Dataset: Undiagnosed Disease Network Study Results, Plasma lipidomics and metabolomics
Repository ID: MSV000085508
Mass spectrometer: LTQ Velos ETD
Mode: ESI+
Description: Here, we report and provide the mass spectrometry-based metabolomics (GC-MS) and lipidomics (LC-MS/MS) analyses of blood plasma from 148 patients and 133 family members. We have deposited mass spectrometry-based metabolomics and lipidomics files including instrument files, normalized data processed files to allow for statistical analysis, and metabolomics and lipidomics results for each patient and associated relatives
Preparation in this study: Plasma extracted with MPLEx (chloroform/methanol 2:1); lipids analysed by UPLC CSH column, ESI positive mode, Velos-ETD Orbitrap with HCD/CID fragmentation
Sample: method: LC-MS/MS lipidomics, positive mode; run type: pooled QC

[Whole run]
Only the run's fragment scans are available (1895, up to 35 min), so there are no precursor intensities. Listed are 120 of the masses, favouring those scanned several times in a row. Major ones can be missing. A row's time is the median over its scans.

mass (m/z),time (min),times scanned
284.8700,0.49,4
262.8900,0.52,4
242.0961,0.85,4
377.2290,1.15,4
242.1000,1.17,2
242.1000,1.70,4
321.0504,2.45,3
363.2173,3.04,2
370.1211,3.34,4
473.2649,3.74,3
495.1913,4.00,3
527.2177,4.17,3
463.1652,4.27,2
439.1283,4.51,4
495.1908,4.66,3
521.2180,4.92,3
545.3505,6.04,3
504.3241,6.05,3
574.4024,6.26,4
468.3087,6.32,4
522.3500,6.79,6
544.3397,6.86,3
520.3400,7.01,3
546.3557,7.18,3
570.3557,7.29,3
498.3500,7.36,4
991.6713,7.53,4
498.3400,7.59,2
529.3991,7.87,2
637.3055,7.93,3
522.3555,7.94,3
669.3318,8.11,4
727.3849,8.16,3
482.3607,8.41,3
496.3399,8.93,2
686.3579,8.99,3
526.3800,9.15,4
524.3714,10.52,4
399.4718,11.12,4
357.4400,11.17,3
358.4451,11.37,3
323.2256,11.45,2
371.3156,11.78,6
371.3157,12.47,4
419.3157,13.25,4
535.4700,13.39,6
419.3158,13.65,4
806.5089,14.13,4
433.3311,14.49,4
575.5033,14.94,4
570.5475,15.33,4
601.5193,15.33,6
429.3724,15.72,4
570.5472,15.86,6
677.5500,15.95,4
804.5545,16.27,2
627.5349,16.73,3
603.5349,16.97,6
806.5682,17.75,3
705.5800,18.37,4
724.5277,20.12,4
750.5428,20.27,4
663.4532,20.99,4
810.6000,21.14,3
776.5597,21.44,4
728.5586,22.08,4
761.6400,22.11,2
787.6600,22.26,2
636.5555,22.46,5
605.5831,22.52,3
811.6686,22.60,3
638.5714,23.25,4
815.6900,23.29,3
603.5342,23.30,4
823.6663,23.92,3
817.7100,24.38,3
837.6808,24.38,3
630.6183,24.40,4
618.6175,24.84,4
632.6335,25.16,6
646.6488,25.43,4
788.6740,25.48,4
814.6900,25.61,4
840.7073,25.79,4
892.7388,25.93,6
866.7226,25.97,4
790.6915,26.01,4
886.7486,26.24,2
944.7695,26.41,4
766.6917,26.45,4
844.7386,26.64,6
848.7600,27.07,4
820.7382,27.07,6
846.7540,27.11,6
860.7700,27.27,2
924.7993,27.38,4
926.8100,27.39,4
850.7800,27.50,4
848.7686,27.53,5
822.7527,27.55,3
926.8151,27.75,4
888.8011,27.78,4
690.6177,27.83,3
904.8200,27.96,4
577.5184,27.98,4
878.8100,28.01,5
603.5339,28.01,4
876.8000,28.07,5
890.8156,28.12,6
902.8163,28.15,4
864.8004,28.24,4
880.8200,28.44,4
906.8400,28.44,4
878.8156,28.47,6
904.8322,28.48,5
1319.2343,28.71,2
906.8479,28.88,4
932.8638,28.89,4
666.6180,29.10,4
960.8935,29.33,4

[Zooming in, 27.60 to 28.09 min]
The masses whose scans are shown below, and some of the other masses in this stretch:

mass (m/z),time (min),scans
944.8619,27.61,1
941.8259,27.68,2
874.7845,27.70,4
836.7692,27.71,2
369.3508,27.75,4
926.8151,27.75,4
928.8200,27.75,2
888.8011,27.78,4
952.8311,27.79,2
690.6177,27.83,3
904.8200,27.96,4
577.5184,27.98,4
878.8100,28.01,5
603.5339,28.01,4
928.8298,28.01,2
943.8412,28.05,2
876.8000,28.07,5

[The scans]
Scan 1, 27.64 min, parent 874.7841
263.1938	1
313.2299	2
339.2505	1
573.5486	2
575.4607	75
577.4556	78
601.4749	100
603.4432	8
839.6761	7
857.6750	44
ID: Ion formula probably C55H104NO6+. A better scan would help confirm this. Much of the strong signal is not assigned to this ion.

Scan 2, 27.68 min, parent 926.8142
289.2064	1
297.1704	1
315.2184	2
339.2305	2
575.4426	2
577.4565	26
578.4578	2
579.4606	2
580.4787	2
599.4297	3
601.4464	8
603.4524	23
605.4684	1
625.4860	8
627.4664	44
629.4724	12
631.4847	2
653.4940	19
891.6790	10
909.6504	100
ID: Ion formula C59H108NO6+; adduct and structure open. A better scan would help confirm this. Much of the strong signal is not assigned to this ion.

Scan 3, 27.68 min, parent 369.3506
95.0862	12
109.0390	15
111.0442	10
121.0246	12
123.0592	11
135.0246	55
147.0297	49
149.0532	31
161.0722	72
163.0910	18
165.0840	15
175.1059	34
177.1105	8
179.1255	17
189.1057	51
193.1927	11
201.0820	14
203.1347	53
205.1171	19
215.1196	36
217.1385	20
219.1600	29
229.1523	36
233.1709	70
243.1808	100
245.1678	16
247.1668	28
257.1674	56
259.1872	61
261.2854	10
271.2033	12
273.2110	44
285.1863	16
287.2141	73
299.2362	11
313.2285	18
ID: Ion formula C27H45+; adduct and structure open. A better scan would help confirm this. Much of the strong signal is not assigned to this ion.

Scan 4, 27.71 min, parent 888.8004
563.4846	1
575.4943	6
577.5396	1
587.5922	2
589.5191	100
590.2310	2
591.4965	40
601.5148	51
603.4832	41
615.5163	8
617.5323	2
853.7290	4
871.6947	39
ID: Ion formula C56H106NO6+; adduct and structure open. (p = 0.95). Likely class: Glycerolipids.
Peaks:
- 589.5191 = C38H69O4+
- 591.4965 = C37H67O5+
- 603.4832 = C37H65NO5+•

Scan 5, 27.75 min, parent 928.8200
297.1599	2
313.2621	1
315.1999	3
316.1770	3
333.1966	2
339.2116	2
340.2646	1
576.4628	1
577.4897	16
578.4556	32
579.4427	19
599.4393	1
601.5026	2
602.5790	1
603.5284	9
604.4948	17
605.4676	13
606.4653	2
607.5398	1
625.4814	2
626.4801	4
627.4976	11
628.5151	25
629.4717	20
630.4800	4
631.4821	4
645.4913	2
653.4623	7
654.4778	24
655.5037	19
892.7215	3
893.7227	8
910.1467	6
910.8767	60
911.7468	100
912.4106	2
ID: Ion formula probably C59H108NO6+. The selected precursor is its M+2 isotope peak.

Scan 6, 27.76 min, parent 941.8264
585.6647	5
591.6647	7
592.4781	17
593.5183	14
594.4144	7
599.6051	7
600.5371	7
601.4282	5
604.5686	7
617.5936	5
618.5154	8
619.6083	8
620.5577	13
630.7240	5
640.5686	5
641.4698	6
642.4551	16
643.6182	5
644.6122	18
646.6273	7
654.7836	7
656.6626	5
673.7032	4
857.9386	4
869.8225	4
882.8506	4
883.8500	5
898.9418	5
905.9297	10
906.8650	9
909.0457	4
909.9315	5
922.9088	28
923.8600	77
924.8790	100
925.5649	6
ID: Ion formula C59H109N2O6+; adduct and structure open. Another ion of the same compound would help confirm this.

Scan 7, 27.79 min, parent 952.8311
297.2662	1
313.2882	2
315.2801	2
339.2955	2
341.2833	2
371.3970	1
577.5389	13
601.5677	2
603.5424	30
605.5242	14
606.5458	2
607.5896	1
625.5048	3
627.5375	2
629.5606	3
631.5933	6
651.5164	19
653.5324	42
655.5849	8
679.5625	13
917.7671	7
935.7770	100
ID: Ion formula C61H110NO6+; adduct and structure open. A better scan would help confirm this.

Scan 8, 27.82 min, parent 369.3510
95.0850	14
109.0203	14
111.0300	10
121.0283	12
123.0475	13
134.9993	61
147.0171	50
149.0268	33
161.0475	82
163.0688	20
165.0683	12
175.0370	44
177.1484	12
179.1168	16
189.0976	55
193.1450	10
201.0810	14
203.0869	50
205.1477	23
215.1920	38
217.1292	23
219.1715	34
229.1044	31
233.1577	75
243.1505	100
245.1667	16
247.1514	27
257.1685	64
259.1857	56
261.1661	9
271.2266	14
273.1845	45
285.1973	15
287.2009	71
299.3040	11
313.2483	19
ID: Ion formula C27H45+; adduct and structure open. A better scan would help confirm this. Much of the strong signal is not assigned to this ion.

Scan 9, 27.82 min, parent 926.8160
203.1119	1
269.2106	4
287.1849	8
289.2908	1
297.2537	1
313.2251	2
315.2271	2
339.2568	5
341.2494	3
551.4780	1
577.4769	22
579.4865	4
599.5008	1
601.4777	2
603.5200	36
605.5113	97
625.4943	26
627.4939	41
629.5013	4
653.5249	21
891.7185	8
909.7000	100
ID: Ion formula probably C59H108NO6+.

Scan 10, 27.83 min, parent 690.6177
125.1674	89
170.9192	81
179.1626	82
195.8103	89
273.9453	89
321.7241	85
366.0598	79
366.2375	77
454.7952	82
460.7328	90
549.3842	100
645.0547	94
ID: Ion formula probably C47H80NO2+. A better scan would help confirm this.

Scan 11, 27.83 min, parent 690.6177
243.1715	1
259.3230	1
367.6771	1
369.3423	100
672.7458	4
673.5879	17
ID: Ion formula probably C47H80NO2+.

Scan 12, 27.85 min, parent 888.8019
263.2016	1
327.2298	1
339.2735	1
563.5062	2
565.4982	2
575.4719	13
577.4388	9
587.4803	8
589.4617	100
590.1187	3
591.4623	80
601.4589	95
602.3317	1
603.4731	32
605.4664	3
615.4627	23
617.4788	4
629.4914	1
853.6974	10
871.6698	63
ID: Ion formula probably C56H106NO6+. Much of the strong signal is not assigned to this ion.

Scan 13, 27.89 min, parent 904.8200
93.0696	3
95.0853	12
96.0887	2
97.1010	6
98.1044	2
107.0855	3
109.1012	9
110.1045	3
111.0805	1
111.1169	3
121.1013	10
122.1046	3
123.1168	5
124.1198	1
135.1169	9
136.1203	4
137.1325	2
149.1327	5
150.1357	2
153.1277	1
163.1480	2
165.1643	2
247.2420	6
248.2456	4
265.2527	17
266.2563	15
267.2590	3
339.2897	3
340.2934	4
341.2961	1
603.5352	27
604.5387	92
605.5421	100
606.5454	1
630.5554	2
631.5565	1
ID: Ion formula probably C57H108NO6+. The selected precursor is its M+2 isotope peak.

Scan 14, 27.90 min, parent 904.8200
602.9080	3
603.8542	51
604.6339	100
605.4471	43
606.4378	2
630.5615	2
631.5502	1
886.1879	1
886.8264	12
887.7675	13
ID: Ion formula probably C57H108NO6+. The selected precursor is its M+2 isotope peak.

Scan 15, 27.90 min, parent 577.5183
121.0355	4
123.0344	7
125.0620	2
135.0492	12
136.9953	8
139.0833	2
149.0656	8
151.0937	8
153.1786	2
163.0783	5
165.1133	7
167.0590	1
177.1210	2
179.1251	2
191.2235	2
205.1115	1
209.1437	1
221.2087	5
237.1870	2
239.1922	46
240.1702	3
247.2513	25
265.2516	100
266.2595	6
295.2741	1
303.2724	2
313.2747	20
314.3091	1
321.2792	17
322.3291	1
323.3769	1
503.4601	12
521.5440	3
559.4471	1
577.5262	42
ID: Ion formula probably C37H69O4+. (p = 0.80).
Peaks:
- 265.2516 = C18H33O+
- 313.2747 = C19H37O3+
- 321.2792 = C21H37O2+

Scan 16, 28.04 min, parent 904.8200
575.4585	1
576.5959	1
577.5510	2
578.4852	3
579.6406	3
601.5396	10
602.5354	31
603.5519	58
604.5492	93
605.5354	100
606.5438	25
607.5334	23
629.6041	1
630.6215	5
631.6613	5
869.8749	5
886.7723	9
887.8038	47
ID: Ion formula probably C57H108NO6+. The selected precursor is its M+2 isotope peak. (p = 0.71)

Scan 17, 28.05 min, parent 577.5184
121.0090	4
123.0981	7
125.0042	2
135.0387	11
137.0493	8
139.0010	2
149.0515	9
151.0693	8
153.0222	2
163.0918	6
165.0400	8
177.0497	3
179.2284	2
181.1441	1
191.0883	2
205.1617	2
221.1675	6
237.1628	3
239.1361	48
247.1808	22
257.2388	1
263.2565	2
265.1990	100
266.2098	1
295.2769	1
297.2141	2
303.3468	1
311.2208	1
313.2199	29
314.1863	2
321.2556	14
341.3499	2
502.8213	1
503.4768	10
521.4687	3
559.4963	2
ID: Ion formula C37H69O4+; adduct and structure open. A better scan would help confirm this. Much of the strong signal is not assigned to this ion.

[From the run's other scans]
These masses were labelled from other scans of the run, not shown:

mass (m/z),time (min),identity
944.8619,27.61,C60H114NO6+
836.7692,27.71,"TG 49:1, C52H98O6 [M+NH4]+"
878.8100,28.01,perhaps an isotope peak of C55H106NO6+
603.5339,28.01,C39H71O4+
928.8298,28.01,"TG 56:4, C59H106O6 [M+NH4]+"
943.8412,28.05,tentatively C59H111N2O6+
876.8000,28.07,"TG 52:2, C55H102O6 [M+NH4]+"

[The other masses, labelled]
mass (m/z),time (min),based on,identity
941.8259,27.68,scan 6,probably C59H109N2O6+
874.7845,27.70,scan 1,tentatively C55H104NO6+ (the spectrum may be mixed)
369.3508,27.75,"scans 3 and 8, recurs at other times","probably C27H45+ (the spectrum may be mixed) (perhaps background, or a peak's tail)"
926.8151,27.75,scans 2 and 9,probably C59H108NO6+ (the spectrum may be mixed)
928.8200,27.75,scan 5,perhaps an isotope peak of C59H108NO6+
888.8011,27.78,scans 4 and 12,C56H106NO6+
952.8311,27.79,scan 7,probably C61H110NO6+
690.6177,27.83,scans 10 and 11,tentatively C47H80NO2+
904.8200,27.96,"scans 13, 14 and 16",perhaps an isotope peak of C57H108NO6+
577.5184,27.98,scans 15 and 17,tentatively C37H69O4+